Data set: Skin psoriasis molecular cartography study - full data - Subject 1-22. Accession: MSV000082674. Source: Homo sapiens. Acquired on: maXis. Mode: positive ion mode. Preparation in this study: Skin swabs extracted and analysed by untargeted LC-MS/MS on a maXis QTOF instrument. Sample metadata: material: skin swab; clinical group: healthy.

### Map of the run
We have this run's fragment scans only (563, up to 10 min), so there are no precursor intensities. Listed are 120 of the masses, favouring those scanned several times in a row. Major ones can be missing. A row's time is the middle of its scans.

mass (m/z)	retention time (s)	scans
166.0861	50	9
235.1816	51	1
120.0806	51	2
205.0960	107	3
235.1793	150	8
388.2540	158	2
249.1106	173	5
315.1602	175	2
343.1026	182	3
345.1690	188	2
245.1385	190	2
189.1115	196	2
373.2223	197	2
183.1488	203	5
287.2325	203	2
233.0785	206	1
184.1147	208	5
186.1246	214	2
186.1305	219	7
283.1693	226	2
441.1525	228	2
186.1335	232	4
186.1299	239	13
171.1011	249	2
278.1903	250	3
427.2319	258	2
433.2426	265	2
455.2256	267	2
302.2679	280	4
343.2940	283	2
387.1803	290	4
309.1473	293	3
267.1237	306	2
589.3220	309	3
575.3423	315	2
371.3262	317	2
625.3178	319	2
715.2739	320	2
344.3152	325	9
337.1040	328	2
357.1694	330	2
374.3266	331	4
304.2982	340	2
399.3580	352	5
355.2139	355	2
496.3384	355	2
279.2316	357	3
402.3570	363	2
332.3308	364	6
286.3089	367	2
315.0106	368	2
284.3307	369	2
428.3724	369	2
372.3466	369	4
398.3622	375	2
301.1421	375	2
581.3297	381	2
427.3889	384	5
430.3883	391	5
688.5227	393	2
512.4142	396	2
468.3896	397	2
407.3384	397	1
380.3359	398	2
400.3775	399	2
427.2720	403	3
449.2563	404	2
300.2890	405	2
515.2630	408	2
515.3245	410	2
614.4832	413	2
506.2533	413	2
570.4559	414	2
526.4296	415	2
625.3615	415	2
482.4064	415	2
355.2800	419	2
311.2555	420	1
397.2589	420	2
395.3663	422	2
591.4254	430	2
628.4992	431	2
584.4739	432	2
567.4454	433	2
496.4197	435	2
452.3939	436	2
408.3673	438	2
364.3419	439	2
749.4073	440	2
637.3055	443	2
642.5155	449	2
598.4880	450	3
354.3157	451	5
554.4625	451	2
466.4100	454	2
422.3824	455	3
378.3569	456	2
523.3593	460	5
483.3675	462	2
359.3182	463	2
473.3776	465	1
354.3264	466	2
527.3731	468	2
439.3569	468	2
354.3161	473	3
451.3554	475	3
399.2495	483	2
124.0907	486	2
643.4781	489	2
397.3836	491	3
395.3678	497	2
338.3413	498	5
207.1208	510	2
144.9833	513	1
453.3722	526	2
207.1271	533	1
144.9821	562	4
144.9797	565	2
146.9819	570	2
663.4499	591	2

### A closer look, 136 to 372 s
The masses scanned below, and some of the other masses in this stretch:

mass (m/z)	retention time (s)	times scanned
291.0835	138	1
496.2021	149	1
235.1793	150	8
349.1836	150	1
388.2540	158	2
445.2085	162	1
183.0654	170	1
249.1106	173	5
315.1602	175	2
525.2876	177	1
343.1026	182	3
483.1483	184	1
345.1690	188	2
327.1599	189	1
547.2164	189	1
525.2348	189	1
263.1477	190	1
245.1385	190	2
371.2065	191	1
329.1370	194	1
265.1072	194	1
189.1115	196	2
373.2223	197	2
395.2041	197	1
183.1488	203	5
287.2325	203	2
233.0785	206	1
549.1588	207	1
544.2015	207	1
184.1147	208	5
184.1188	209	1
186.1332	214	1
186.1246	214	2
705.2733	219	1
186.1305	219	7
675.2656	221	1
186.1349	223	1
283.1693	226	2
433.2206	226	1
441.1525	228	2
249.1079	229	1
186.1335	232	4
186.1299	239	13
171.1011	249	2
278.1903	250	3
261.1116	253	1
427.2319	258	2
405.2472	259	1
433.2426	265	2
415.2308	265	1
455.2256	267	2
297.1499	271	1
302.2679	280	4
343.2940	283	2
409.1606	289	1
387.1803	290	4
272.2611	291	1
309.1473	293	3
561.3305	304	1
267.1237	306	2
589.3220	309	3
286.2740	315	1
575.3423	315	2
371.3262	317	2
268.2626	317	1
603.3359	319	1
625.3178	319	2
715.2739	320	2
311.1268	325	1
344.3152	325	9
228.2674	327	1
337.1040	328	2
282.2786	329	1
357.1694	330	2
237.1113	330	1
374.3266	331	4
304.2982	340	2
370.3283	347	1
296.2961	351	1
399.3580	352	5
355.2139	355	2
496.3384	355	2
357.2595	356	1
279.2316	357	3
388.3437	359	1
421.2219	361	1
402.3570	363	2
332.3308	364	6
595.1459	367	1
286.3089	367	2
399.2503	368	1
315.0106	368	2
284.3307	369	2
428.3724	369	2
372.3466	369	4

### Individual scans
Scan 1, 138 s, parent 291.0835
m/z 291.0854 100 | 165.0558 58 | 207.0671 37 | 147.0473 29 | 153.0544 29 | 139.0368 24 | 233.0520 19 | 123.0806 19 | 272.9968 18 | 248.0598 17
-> Tentative composition C13H16NaO6+.

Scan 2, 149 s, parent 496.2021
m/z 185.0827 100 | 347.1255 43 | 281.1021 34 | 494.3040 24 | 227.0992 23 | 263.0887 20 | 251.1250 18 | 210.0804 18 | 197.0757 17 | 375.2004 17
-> Tentative composition C20H34NO13+.

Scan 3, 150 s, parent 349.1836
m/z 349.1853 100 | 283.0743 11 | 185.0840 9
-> Ion formula C14H30NaO8+; adduct and structure open. Another ion of the same compound would help confirm this.

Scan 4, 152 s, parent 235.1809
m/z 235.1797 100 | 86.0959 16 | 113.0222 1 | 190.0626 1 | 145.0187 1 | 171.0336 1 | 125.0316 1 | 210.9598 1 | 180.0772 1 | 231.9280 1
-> Ion C14H23N2O+, likely [M+H]+ of C14H22N2O; structure open. Likely class: Benzene and substituted derivatives.

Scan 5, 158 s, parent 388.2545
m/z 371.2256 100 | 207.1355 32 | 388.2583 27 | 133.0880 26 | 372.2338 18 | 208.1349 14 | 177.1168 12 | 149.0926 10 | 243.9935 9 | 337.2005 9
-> Ion formula C16H38NO9+; adduct and structure open. Likely class: Organooxygen compounds. This scan alone may not settle the call.

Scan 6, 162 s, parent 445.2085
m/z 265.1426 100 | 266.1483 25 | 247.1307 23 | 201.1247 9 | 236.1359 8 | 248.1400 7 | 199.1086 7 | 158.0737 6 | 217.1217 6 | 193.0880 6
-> Ion C21H33O10+, likely [M+H]+ of C21H32O10; structure open. This scan alone may not settle the call.
Ranked candidates for C21H32O10 [M+H]+:
- dihydrophaseic acid 4-O-glucoside, CC(C=CC1(O)C2(C)COC1(C)CC(OC1OC(CO)C(O)C(O)C1O)C2)=CC(=O)O, p=34%
- other, p=66%

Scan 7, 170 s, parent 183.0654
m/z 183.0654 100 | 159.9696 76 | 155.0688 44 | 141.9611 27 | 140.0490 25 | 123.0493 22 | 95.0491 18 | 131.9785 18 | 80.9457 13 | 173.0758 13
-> Ion formula C9H11O4+; adduct and structure open. This scan alone may not settle the call. Some main peaks are unassigned, so the spectrum may be mixed.

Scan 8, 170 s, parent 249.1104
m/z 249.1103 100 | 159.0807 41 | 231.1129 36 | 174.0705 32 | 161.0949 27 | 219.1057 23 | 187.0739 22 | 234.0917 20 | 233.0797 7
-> Tentative composition C14H17O4+. This scan alone may not settle the call.

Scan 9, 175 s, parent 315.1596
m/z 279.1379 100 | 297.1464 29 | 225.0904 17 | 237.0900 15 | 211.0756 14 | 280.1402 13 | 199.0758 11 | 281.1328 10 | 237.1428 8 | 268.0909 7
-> Losses from the precursor: 2 H2O to 279.1379. Ion C19H23O4+, likely [M+H]+ of C19H22O4; structure open. This scan alone may not settle the call.

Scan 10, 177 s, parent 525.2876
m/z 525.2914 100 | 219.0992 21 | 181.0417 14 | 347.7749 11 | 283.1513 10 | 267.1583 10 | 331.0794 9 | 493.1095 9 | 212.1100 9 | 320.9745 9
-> Tentative composition C22H46NaO12+. Another ion of the same compound would help confirm this.

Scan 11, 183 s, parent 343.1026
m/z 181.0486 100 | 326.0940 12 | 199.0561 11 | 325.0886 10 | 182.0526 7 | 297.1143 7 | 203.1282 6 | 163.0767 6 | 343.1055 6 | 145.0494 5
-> Losses from the precursor: C6H10O5 to 181.0486. Ion formula C15H19O9+; adduct and structure open. This scan alone may not settle the call.
Ranked candidates for C15H20O10 [M+H-H2O]+:
- COc1cc(C(=O)OCC2OC(O)C(O)C(O)C2O)cc(OC)c1O, p=27%
- Benzoic acid + 1O, 2MeO, O-Hex, COc1cc(C(=O)OC2OC(CO)C(O)C(O)C2O)cc(OC)c1O, p=6%
- other, p=67%

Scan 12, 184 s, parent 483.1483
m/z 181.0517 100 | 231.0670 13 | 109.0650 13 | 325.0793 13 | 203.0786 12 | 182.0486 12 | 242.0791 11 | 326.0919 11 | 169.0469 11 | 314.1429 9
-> Tentative composition C22H27O12+. Another ion of the same compound would help confirm this. Some main peaks are unassigned, so the spectrum may be mixed.

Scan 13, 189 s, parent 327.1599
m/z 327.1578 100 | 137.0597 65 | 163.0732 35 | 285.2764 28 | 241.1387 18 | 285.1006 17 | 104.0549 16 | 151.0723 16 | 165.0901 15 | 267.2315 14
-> Tentative composition C20H23O4+. Some main peaks are unassigned, so the spectrum may be mixed.

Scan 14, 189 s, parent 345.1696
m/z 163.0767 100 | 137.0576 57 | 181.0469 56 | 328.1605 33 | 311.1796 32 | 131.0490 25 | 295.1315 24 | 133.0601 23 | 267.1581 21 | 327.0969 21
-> Fragments: 295.1315 C19H19O3+, 131.0490 C9H7O+. Ion C20H25O5+, likely [M+H]+ of C20H24O5; structure open. Some main peaks are unassigned, so the spectrum may be mixed.

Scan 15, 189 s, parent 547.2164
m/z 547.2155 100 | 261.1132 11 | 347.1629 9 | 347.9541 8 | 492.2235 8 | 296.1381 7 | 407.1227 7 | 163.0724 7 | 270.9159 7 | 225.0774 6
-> Tentative composition C26H36NaO11+. Another ion of the same compound would help confirm this.

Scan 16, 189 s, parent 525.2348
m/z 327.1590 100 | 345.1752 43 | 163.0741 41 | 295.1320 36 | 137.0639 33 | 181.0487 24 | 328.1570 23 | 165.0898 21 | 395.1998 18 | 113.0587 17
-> Tentative composition C26H37O11+. This scan alone may not settle the call. Some main peaks are unassigned, so the spectrum may be mixed.

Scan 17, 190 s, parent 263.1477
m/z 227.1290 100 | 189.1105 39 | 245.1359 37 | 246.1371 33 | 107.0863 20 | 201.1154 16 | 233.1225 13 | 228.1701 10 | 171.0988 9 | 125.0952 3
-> Losses from the precursor: H2O to 245.1359. Ion C12H23O6+, likely [M+H]+ of C12H22O6; structure open. This scan alone may not settle the call.

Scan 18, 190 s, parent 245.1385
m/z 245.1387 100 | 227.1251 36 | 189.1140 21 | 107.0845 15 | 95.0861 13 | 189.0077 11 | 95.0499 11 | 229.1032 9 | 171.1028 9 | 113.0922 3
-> Tentative composition C12H21O5+.

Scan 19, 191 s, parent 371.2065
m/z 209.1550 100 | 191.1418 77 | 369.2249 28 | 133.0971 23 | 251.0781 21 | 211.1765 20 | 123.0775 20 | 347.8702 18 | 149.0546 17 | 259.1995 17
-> Losses from the precursor: C6H10O5 to 209.1550, C6H12O6 to 191.1418. Assigned product ions: 209.1550 C13H21O2+, 191.1418 C13H19O+. Tentative composition C19H31O7+. Some main peaks are unassigned, so the spectrum may be mixed.

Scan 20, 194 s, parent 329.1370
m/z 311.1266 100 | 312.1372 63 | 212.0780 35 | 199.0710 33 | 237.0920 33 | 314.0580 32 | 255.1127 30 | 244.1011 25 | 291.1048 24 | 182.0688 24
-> Losses from the precursor: H2O to 311.1266. Ion formula C19H21O5+; adduct and structure open. This scan alone may not settle the call. Some main peaks are unassigned, so the spectrum may be mixed.

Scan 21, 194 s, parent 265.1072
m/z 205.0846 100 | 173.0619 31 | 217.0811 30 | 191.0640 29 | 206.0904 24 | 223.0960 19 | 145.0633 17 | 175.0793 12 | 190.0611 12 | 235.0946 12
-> Losses from the precursor: C2H2O to 223.0960. Ion formula C14H17O5+; adduct and structure open. This scan alone may not settle the call.

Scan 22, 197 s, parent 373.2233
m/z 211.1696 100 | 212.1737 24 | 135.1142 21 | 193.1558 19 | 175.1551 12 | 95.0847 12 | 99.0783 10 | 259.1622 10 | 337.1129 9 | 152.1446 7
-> Losses from the precursor: C6H10O5 to 211.1696. Fragments: 211.1696 C13H23O2+, 95.0847 C7H11+. Ion C19H33O7+, likely [M+H]+ of C19H32O7; structure open.

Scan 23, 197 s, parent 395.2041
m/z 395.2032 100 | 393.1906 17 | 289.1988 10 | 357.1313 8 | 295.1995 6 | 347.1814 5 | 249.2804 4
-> Appears at about the same time as scan 22, and together they fit one molecule, C19H32O7, as [M+H]+ there and [M+Na]+ here. The ion is then C19H32NaO7+.

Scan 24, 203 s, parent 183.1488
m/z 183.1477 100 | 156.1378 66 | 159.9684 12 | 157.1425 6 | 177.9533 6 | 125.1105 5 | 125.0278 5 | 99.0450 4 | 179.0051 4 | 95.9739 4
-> Losses from the precursor: HCN to 156.1378. Ion C10H19N2O+, likely [M+H]+ of C10H18N2O; structure open. This scan alone may not settle the call.

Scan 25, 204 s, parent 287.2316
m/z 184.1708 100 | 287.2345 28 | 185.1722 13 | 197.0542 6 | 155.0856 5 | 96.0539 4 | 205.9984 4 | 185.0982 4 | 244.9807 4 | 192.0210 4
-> Ion C15H31N2O3+, likely [M+H]+ of C15H30N2O3; structure open. This scan alone may not settle the call.

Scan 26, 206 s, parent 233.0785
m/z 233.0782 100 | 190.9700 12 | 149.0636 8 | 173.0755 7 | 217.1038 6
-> Tentative composition C11H14NaO4+. This scan alone may not settle the call.

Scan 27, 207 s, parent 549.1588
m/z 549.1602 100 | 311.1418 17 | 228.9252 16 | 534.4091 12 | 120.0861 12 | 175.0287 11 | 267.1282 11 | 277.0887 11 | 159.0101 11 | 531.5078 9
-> Tentative composition C24H30NaO13+. This scan alone may not settle the call.

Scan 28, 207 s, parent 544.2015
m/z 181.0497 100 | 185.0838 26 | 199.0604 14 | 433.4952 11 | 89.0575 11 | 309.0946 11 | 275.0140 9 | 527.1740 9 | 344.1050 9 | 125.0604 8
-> Tentative composition C24H34NO13+.

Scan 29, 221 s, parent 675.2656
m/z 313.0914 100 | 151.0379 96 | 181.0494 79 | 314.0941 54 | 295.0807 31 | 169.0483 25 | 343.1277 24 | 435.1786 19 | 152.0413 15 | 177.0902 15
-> Fragment formulas: 313.0914 C14H17O8+, 295.0807 C14H15O7+, 181.0494 C9H9O4+, 151.0379 C8H7O3+. Tentative composition C34H43O14+.
Ranked candidates for C34H42O14 [M+H]+:
- COc1cc(CC(CO)C(CO)Cc2ccc(OC3OC(COC(=O)c4ccc(O)c(OC)c4)C(O)C(O)C3O)c(OC)c2)ccc1O, p=15%
- other, p=85%

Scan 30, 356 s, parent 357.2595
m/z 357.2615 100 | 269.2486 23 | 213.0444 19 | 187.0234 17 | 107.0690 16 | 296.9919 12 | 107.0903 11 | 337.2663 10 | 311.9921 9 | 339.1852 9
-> Ion formula C18H38NaO5+; adduct and structure open. Another ion of the same compound would help confirm this.

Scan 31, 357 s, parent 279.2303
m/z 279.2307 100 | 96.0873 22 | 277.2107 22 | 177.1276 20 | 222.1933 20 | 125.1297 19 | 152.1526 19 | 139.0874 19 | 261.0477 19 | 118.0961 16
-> Ion formula C18H31O2+; adduct and structure open. This scan alone may not settle the call. Some main peaks are unassigned, so the spectrum may be mixed.

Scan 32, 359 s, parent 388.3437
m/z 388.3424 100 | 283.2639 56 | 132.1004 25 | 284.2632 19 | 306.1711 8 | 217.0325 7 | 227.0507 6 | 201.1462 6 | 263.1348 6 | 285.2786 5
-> Tentative composition C22H46NO4+. This scan alone may not settle the call.

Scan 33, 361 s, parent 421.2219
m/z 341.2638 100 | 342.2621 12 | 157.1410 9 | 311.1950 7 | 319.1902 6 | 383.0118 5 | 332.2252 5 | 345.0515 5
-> Losses from the precursor: SO3 to 341.2638. Tentative composition C18H38NaO7S+.
Ranked candidates for C18H38O7S [M+Na]+:
- 2-[2-(2-dodecoxyethoxy)ethoxy]ethyl hydrogen sulfate, CCCCCCCCCCCCOCCOCCOCCOS(=O)(=O)O, p=46%
- other, p=54%

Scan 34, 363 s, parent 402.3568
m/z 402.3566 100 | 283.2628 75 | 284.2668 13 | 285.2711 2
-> Likely 2-hexadecanoyloxyethyl-bis(2-hydroxyethyl)-methylazanium, CCCCCCCCCCCCCCCC(=O)OCC[N+](C)(CCO)CCO or a close isomer (C23H48NO4, [M]+).

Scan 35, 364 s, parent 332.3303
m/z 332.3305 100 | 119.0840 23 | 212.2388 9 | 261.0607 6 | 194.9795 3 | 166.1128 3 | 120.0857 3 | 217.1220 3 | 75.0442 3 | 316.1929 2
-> Ion formula C23H42N+; adduct and structure open. This scan alone may not settle the call.

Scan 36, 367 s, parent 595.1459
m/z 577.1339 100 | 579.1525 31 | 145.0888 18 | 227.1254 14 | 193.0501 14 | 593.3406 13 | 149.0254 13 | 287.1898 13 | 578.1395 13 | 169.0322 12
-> Losses from the precursor: H2O to 577.1339. Tentative composition C30H27O13+. This scan alone may not settle the call.

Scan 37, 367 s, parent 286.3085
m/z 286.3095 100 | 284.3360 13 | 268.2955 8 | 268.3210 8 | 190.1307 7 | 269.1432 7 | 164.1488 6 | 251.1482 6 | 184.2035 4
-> Tentative composition C18H40NO+. This scan alone may not settle the call.

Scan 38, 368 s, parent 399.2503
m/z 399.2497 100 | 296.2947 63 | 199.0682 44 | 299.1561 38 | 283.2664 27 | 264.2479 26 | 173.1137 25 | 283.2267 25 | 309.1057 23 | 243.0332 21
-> Tentative composition C18H40O7P+. Some main peaks are unassigned, so the spectrum may be mixed.

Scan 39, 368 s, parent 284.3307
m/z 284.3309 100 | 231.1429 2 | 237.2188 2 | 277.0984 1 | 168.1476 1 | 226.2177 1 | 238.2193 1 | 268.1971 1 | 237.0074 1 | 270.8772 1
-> Tentative composition C19H42N+.

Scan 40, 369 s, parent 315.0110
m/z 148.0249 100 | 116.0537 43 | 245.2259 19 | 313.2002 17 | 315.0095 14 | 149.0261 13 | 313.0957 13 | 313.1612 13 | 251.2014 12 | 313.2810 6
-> Candidate ion formulas, none certain: C11H11N2O5S2+ 0.15. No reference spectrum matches.

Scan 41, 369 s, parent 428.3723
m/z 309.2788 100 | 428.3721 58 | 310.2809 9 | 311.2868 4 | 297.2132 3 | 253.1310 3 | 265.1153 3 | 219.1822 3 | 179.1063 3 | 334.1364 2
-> Ion formula C25H50NO4+; adduct and structure open. This scan alone may not settle the call.
Ranked candidates for C25H50NO4 [M]+:
- CCCCCCCCC=CCCCCCCCC(=O)OCC[N+](C)(CCO)CCO, p=10%
- CCCCCCCCCCCCCCCC(CC(=O)OCC[N+](C)(C)C)OC(C)=O (in silico), p=5%
- other, p=85%

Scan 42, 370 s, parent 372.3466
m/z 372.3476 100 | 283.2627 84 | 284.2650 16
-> Likely 2-hexadecanoyloxyethyl-(2-hydroxyethyl)-dimethylazanium, CCCCCCCCCCCCCCCC(=O)OCC[N+](C)(C)CCO or a close isomer (C22H46NO3, [M]+).

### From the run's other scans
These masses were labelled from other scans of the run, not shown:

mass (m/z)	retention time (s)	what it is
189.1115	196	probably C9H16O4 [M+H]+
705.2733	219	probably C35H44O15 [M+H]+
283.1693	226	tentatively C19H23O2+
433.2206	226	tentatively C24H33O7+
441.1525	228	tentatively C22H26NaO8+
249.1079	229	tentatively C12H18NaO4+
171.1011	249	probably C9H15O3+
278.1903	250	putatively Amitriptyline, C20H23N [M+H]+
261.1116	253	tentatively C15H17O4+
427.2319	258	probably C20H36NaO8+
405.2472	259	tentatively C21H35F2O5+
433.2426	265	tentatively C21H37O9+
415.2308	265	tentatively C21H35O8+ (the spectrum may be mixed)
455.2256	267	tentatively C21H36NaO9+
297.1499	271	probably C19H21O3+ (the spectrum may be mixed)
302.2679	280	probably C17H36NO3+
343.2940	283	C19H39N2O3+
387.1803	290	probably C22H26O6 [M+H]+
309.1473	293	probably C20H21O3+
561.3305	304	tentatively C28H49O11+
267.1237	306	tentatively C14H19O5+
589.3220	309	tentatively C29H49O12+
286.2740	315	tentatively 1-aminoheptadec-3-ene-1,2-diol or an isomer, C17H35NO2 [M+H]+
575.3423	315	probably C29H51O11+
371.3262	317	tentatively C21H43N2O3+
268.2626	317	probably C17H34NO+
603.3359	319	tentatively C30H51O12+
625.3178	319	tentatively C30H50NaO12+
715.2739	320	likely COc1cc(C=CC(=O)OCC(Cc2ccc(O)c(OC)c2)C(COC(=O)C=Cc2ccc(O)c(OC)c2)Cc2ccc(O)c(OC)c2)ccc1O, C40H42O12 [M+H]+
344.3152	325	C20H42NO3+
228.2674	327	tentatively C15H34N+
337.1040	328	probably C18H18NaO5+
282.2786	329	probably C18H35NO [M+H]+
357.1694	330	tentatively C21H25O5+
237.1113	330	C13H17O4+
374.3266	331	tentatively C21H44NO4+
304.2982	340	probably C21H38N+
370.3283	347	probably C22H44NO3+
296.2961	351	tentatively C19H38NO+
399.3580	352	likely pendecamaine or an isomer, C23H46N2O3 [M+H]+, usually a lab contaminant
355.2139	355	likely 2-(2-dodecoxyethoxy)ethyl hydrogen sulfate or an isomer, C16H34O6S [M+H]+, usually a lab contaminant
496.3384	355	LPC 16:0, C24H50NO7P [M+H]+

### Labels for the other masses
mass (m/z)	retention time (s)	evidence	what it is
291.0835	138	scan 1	tentatively C13H16NaO6+
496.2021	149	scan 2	tentatively C20H34NO13+
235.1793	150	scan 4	probably C14H22N2O [M+H]+
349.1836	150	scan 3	probably C14H30NaO8+
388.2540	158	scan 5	probably C16H38NO9+
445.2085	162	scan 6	probably C21H32O10 [M+H]+
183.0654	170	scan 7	probably C9H11O4+ (the spectrum may be mixed)
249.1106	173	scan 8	tentatively C14H17O4+
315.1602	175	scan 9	probably C19H22O4 [M+H]+
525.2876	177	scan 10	tentatively C22H46NaO12+
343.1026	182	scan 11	probably C15H19O9+
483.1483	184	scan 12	tentatively C22H27O12+ (the spectrum may be mixed)
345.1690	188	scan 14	probably C20H24O5 [M+H]+ (the spectrum may be mixed)
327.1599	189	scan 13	tentatively C20H23O4+ (the spectrum may be mixed)
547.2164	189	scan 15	tentatively C26H36NaO11+
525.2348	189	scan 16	tentatively C26H37O11+ (the spectrum may be mixed)
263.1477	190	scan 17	probably C12H22O6 [M+H]+
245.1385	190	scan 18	tentatively C12H21O5+
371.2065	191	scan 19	tentatively C19H31O7+ (the spectrum may be mixed)
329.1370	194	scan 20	probably C19H21O5+ (the spectrum may be mixed)
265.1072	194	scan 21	probably C14H17O5+
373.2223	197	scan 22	probably C19H32O7 [M+H]+
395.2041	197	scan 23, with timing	probably [M+Na]+ of the molecule that gives 373.2223 (C19H32O7)
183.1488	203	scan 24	probably C10H18N2O [M+H]+
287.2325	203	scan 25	probably C15H30N2O3 [M+H]+
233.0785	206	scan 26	tentatively C11H14NaO4+
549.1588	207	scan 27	tentatively C24H30NaO13+
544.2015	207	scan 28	tentatively C24H34NO13+
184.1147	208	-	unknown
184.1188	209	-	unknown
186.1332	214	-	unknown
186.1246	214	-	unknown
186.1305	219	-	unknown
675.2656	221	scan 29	tentatively C34H43O14+
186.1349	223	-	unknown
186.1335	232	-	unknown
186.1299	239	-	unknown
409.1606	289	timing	probably [M+Na]+ of the molecule that gives 387.1803 (C22H26O6)
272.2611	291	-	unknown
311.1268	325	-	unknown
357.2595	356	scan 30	probably C18H38NaO5+
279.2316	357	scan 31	probably C18H31O2+ (the spectrum may be mixed)
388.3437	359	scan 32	tentatively C22H46NO4+
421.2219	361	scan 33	tentatively C18H38NaO7S+
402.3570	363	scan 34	likely 2-hexadecanoyloxyethyl-bis(2-hydroxyethyl)-methylazanium or an isomer, C23H48NO4 [M]+, usually a lab contaminant
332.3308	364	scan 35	probably C23H42N+
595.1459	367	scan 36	tentatively C30H27O13+
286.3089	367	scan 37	tentatively C18H40NO+
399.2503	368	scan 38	tentatively C18H40O7P+ (the spectrum may be mixed)
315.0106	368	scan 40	unknown
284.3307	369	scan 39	tentatively C19H42N+
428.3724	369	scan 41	probably C25H50NO4+
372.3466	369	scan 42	likely 2-hexadecanoyloxyethyl-(2-hydroxyethyl)-dimethylazanium or an isomer, C22H46NO3 [M]+

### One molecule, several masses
- At 197 s, 2 masses probably come from one molecule, C19H32O7: 373.2223 [M+H]+ and 395.2041 [M+Na]+.
- At 290 s, 2 masses probably come from one molecule, C22H26O6: 387.1803 [M+H]+ and 409.1606 [M+Na]+.